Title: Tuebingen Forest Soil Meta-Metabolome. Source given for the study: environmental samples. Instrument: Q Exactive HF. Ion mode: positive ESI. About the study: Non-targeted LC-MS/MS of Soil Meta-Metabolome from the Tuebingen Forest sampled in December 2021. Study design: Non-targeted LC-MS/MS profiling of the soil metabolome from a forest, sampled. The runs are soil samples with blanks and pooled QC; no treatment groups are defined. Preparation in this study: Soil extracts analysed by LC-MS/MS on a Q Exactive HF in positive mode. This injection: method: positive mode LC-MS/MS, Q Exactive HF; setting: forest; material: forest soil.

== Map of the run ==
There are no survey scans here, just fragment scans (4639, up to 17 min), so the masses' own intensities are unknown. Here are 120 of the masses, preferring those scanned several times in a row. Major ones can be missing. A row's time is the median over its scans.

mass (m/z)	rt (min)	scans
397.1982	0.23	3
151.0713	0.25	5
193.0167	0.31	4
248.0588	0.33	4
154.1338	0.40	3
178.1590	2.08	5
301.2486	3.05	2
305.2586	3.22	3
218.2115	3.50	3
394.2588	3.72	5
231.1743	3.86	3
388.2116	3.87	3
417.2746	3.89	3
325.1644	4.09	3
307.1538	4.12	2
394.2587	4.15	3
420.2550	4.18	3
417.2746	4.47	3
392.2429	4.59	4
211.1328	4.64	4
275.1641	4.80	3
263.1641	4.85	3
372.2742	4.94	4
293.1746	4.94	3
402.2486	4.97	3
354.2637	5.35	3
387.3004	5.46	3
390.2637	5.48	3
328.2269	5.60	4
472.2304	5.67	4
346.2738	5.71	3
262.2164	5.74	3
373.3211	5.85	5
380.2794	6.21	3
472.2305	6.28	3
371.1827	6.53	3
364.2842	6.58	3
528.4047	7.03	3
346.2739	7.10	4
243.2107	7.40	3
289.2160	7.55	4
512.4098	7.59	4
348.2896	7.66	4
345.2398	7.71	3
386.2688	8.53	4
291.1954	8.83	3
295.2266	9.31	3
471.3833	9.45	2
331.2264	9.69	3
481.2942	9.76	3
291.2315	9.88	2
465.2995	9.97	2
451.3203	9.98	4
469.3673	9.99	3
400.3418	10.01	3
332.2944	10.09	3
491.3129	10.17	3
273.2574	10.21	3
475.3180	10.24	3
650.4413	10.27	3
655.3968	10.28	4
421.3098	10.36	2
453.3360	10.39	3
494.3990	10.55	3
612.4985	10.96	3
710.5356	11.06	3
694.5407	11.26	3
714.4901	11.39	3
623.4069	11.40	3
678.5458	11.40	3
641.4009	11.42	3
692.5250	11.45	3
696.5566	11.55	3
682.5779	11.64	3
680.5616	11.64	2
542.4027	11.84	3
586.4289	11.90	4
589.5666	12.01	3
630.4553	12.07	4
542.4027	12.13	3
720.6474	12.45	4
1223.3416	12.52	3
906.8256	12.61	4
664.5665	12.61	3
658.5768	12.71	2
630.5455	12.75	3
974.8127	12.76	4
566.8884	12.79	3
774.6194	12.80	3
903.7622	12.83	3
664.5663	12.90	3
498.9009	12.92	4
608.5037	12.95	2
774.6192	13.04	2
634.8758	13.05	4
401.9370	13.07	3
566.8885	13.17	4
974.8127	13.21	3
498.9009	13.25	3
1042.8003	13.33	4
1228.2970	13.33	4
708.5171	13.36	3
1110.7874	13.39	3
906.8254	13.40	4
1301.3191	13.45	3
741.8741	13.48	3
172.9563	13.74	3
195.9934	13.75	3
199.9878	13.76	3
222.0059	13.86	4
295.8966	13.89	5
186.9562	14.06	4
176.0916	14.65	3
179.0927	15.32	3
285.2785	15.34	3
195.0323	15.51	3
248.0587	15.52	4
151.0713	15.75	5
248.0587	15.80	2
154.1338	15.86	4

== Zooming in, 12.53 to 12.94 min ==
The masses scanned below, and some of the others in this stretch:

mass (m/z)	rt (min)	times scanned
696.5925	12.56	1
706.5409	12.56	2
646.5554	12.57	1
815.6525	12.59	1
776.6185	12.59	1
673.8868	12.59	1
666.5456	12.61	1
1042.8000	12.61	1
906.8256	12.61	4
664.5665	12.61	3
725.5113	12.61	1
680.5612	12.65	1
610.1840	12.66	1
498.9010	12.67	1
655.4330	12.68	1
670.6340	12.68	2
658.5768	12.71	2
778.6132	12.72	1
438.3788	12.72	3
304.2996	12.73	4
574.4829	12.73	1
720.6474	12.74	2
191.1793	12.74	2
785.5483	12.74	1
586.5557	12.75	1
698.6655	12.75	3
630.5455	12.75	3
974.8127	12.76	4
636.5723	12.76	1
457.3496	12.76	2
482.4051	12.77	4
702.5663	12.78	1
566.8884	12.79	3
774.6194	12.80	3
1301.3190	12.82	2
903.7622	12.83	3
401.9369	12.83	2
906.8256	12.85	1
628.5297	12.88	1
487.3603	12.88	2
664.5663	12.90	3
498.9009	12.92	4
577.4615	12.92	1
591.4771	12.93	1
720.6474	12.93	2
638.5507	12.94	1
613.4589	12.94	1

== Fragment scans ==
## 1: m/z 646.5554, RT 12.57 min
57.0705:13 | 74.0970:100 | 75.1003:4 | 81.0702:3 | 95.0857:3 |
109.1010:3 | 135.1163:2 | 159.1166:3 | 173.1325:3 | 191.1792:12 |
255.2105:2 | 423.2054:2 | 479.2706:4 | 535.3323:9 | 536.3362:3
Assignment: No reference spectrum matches. Candidate ion formulas, none certain: C44H72NO2+ 0.69. Under C44H72NO2+: assigned product ions: 191.1792 C14H23+, 57.0705 C4H9+.

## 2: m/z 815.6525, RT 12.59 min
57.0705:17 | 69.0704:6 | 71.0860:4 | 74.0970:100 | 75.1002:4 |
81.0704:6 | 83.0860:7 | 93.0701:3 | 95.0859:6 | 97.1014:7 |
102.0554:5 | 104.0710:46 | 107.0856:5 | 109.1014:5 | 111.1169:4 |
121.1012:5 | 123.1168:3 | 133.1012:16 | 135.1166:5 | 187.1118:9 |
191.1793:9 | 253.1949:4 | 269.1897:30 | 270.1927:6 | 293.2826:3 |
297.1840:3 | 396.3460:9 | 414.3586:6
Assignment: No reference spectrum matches. Formula: undetermined. Low-mass fragments fit 109.1014 C8H13+, 104.0710 C4H10NO2+, 97.1014 C7H13+, 95.0859 C7H11+, 83.0860 C6H11+, 81.0704 C6H9+, 74.0970 C4H12N+, 69.0704 C5H9+.

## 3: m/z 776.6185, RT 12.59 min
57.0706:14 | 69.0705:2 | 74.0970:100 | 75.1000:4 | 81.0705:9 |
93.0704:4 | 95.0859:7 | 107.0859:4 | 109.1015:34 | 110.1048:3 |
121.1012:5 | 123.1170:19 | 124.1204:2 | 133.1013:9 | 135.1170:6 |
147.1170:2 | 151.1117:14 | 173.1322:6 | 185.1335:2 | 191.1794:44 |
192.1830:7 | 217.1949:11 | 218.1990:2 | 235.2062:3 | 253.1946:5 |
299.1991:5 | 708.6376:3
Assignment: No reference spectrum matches. Formula: undetermined. Low-mass fragments fit 151.1117 C10H15O+, 109.1015 C8H13+, 95.0859 C7H11+, 74.0970 C4H12N+.

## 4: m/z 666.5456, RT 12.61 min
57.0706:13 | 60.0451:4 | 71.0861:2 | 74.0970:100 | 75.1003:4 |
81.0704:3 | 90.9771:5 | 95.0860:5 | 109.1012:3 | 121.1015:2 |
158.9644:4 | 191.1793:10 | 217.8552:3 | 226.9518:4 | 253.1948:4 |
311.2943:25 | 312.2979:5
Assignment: Ion formula probably C43H72NO4+. Confidence 0.59.
Peaks:
311.2943 = C20H39O2+
191.1793 = C14H23+
95.0860 = C7H11+
57.0706 = C4H9+

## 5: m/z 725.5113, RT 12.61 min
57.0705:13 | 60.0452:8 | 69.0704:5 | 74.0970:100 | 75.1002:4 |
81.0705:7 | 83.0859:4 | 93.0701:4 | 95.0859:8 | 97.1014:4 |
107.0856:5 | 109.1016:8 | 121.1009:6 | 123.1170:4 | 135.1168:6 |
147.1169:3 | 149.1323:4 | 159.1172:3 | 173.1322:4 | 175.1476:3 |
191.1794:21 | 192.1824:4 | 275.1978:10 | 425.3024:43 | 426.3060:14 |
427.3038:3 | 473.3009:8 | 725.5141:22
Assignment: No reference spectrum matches. Formula: undetermined. Low-mass fragments fit 109.1016 C8H13+, 107.0856 C8H11+, 95.0859 C7H11+, 74.0970 C4H12N+.

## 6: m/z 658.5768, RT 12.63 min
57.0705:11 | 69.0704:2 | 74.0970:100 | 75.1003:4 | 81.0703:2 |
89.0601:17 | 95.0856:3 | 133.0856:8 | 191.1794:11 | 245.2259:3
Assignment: Ion formula C42H76NO4+; adduct and structure open. Confidence 0.99.
Peaks:
191.1794 = C14H23+
57.0705 = C4H9+

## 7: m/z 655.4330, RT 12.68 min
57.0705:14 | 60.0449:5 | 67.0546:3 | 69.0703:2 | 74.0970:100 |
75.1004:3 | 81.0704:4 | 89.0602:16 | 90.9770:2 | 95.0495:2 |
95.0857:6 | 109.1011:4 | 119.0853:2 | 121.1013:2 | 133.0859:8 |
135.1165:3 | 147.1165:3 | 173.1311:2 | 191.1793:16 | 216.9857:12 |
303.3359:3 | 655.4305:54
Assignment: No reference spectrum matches. Formula: undetermined. Low-mass fragments fit 95.0857 C7H11+, 89.0602 C4H9O2+, 60.0449 C2H6NO+.

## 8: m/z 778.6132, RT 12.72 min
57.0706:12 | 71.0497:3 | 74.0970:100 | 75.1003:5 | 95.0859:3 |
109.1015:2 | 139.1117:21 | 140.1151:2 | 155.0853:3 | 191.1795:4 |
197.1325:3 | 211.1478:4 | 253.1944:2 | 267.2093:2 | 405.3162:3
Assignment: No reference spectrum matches. Formula: undetermined. Low-mass fragments fit 139.1117 C9H15O+, 74.0970 C4H12N+.

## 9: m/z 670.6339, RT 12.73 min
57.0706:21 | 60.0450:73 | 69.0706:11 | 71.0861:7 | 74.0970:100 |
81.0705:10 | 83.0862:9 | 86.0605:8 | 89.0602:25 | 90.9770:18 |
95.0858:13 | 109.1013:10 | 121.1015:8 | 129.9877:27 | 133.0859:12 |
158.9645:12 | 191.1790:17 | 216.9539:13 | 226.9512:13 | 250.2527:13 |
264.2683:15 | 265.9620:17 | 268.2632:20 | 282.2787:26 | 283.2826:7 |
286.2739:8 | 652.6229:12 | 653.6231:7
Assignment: Lipid Cer 41:0;O4 (C41H83NO5, [M+H]+); chains and positions are not fixed. Confidence 0.91.
Peaks:
286.2739 = C17H36NO2+
282.2787 = C18H36NO+
268.2632 = C17H34NO+
264.2683 = C18H34N+
250.2527 = C17H32N+
191.1790 = C14H23+
109.1013 = C8H13+
95.0858 = C7H11+
86.0605 = C4H8NO+
83.0862 = C6H11+
81.0705 = C6H9+
74.0970 = C4H12N+
71.0861 = C5H11+
69.0706 = C5H9+
60.0450 = C2H6NO+
57.0706 = C4H9+

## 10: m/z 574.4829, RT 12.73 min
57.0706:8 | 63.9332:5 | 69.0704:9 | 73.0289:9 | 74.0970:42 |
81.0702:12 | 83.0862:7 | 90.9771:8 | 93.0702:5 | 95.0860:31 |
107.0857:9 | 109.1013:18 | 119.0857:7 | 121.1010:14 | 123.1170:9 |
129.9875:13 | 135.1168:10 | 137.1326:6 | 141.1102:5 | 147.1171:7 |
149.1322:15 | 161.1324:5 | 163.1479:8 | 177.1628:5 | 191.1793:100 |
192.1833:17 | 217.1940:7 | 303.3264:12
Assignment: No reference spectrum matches. Candidate ion formulas, none certain: C36H64NO4+ 0.83. Under C36H64NO4+: fragments: 191.1793 C14H23+, 163.1479 C12H19+, 161.1324 C12H17+, 149.1322 C11H17+, 137.1326 C10H17+, 119.0857 C9H11+, 109.1013 C8H13+, 107.0857 C8H11+, 95.0860 C7H11+, 93.0702 C7H9+, 83.0862 C6H11+, 81.0702 C6H9+, 73.0289 C3H5O2+, 69.0704 C5H9+, 57.0706 C4H9+.

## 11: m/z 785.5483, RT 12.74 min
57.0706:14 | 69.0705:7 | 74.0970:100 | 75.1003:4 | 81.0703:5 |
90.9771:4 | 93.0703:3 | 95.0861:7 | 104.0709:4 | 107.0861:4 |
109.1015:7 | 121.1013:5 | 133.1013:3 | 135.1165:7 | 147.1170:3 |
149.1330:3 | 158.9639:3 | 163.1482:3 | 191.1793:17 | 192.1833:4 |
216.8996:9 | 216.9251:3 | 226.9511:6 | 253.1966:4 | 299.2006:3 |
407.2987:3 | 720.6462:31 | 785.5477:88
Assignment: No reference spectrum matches. Formula: undetermined. Low-mass fragments fit 109.1015 C8H13+, 95.0861 C7H11+, 81.0703 C6H9+, 74.0970 C4H12N+.

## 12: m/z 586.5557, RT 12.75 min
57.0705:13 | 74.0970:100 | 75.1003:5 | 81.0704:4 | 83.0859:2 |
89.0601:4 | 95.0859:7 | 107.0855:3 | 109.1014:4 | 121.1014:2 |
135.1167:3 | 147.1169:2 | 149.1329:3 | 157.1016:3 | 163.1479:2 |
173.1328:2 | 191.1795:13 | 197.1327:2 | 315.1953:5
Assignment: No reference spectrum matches. Candidate ion formulas, none certain: C39H72NO2+ 0.77. Under C39H72NO2+: assigned product ions: 191.1795 C14H23+, 109.1014 C8H13+, 95.0859 C7H11+, 74.0970 C4H12N+, 57.0705 C4H9+.

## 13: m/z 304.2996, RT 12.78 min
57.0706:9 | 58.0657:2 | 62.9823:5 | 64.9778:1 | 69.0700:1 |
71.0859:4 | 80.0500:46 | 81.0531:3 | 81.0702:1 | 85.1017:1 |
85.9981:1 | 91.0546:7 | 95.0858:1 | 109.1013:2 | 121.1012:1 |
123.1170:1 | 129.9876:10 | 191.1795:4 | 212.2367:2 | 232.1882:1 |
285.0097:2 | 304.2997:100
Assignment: [M]+ of C21H38N: Cetylpyridinium, CCCCCCCCCCCCCCCC[n+]1ccccc1, or an isomer much like it. Confidence 0.92. Likely class: Pyridines and derivatives.
Peaks:
304.2997 = C21H38N+ precursor
212.2367 = C14H30N+
191.1795 = C14H23+
91.0546 = C7H7+
80.0500 = C5H6N+
71.0859 = C5H11+
58.0657 = C3H8N+
57.0706 = C4H9+

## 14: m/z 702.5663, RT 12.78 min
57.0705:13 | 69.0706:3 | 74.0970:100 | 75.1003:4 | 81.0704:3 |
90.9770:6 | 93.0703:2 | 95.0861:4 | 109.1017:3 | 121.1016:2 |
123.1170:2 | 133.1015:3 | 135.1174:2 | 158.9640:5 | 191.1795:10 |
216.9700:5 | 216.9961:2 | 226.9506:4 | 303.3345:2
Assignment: Ion formula probably C43H76NO6+. Confidence 0.65.
Peaks:
191.1795 = C14H23+
95.0861 = C7H11+
57.0705 = C4H9+

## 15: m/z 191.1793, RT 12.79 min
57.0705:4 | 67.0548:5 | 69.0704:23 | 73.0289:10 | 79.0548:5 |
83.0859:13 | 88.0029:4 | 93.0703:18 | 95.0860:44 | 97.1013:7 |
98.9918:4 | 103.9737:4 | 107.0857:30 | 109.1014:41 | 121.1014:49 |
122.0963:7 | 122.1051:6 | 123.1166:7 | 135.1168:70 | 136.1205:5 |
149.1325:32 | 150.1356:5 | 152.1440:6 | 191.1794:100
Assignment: Ion formula C14H23+; adduct and structure open. Confidence 1.00.
Peaks:
191.1794 = C14H23+ precursor
149.1325 = C11H17+
109.1014 = C8H13+
107.0857 = C8H11+
97.1013 = C7H13+
95.0860 = C7H11+
93.0703 = C7H9+
83.0859 = C6H11+
79.0548 = C6H7+
69.0704 = C5H9+
67.0548 = C5H7+
57.0705 = C4H9+

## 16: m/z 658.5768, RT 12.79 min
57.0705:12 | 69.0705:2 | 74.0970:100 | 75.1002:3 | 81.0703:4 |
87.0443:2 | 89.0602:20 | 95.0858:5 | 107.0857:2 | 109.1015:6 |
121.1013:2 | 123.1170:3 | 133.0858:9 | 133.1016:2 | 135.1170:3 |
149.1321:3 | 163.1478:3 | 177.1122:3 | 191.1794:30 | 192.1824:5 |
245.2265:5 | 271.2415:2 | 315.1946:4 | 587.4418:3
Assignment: Ion formula C42H76NO4+; adduct and structure open. Confidence 0.99.
Peaks:
245.2265 = C18H29+
191.1794 = C14H23+
109.1015 = C8H13+
95.0858 = C7H11+
57.0705 = C4H9+

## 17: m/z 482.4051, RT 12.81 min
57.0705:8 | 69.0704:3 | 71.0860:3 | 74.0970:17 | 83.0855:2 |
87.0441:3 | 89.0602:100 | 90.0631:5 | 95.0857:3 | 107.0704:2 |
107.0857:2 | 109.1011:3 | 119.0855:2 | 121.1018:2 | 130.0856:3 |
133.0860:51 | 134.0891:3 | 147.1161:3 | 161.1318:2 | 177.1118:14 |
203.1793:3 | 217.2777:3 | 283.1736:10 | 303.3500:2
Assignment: Likely formula C25H52O7 ([M+NH4]+, ion C25H56NO7+). Confidence 0.92. Likely class: Organooxygen compounds.
Peaks:
57.0705 = C4H9+
Structure candidates for C25H52O7 [M+NH4]+, most likely first:
CCCCCCCCCCCCCOCCOCCOCCOCCOCCOCCO: 21%
CCCCCCCCCCCC(C)OCCOCCOCCOCCOCCOCCO (in silico): 12%
CC(C)CCCCCCCCCCOCCOCCOCCOCCOCCOCCO: 3%
something else: 64%

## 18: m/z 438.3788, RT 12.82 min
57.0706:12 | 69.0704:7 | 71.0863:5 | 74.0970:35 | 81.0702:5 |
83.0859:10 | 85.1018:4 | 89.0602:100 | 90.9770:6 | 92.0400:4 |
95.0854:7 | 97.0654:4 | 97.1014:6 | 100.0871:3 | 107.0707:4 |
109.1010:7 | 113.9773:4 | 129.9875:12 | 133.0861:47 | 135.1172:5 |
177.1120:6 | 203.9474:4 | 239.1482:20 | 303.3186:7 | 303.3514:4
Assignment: Ion formula C23H52NO6+; adduct and structure open. Confidence 0.97. Likely class: Organooxygen compounds.
Peaks:
109.1010 = C8H13+
107.0707 = C4H11O3+
97.1014 = C7H13+
97.0654 = C6H9O+
95.0854 = C7H11+
85.1018 = C6H13+
83.0859 = C6H11+
81.0702 = C6H9+
71.0863 = C5H11+
69.0704 = C5H9+
57.0706 = C4H9+

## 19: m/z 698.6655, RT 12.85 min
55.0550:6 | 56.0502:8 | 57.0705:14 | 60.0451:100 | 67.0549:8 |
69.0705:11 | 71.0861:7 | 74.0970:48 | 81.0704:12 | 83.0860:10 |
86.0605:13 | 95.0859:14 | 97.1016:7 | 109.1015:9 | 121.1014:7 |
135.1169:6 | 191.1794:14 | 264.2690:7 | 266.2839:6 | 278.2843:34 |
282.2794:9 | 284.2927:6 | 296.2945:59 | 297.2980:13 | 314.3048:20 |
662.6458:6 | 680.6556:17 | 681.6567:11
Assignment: Likely formula C43H87NO5 ([M+H]+, ion C43H88NO5+). Confidence 0.92.
Peaks:
680.6556 = C43H86NO4+
662.6458 = C43H84NO3+
296.2945 = C19H38NO+
282.2794 = C18H36NO+
278.2843 = C19H36N+
266.2839 = C18H36N+
264.2690 = C18H34N+
191.1794 = C14H23+
109.1015 = C8H13+
97.1016 = C7H13+
95.0859 = C7H11+
86.0605 = C4H8NO+
83.0860 = C6H11+
81.0704 = C6H9+
74.0970 = C4H12N+
71.0861 = C5H11+
69.0705 = C5H9+
67.0549 = C5H7+
60.0451 = C2H6NO+
57.0705 = C4H9+
56.0502 = C3H6N+
55.0550 = C4H7+

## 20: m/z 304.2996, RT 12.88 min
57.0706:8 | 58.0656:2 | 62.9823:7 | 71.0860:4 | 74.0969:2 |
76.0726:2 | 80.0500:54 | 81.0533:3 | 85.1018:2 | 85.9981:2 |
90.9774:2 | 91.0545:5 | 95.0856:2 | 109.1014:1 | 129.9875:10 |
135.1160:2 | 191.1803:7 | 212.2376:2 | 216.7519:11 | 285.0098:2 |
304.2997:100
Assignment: [M]+ of C21H38N: Cetylpyridinium, CCCCCCCCCCCCCCCC[n+]1ccccc1, or an isomer much like it. Confidence 0.91. Likely class: Pyridines and derivatives.
Peaks:
304.2997 = C21H38N+ precursor
191.1803 = C14H23+
91.0545 = C7H7+
85.1018 = C6H13+
80.0500 = C5H6N+
71.0860 = C5H11+
57.0706 = C4H9+

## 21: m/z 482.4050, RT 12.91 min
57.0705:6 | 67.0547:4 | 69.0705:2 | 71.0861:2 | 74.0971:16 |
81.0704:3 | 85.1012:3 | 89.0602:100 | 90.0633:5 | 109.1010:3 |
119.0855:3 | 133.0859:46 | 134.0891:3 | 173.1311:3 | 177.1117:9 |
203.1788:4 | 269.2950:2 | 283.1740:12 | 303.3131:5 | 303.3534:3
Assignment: Likely formula C25H52O7 ([M+NH4]+, ion C25H56NO7+). Confidence 0.92. Likely class: Organooxygen compounds.
Peaks:
203.1788 = C15H23+
57.0705 = C4H9+
Structure candidates for C25H52O7 [M+NH4]+, most likely first:
CCCCCCCCCCCCCOCCOCCOCCOCCOCCOCCO: 21%
CCCCCCCCCCCC(C)OCCOCCOCCOCCOCCOCCO (in silico): 12%
CC(C)CCCCCCCCCCOCCOCCOCCOCCOCCOCCO: 3%
something else: 64%

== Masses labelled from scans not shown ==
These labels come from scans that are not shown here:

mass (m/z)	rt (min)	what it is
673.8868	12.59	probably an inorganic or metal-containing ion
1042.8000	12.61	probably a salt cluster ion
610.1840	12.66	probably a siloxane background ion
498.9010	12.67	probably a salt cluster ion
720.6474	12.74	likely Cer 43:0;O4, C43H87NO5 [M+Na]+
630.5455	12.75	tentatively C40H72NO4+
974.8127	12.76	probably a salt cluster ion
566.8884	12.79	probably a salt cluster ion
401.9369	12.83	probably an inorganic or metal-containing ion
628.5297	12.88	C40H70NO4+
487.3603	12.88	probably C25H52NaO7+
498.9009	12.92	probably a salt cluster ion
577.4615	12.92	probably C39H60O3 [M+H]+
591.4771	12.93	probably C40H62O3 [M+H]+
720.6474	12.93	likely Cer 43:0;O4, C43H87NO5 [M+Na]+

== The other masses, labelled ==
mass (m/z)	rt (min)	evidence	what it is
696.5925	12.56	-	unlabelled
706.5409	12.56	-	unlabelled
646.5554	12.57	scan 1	unlabelled
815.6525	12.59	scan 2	unlabelled
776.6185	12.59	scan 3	unlabelled
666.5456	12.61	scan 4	tentatively C43H72NO4+
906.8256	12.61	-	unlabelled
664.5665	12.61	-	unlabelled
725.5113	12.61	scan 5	unlabelled
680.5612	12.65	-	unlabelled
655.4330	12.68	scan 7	unlabelled
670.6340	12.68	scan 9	Cer 41:0;O4, C41H83NO5 [M+H]+
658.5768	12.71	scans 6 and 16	C42H76NO4+
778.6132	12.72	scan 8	unlabelled
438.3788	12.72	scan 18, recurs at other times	C23H52NO6+ (perhaps background, or a peak's tail)
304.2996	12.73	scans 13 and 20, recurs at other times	Cetylpyridinium or an isomer, C21H38N [M]+, usually a lab contaminant (perhaps background, or a peak's tail)
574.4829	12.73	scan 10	unlabelled
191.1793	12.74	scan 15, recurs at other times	C14H23+ (perhaps background, or a peak's tail)
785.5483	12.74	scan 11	unlabelled
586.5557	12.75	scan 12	unlabelled
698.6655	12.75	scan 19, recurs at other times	probably C43H87NO5 [M+H]+ (perhaps background, or a peak's tail)
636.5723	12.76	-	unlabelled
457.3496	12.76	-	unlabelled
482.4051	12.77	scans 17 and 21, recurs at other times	probably C25H52O7 [M+NH4]+ (perhaps background, or a peak's tail)
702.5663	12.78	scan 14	tentatively C43H76NO6+
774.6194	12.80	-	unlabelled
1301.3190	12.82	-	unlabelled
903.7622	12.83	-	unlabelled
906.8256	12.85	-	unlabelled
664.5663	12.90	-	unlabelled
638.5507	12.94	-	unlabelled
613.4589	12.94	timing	probably [M+Na]+ of the molecule that gives 591.4771 (C40H62O3)

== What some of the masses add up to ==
- At 12.93 min, 2 masses probably come from one molecule, C40H62O3: 591.4771 [M+H]+ and 613.4589 [M+Na]+.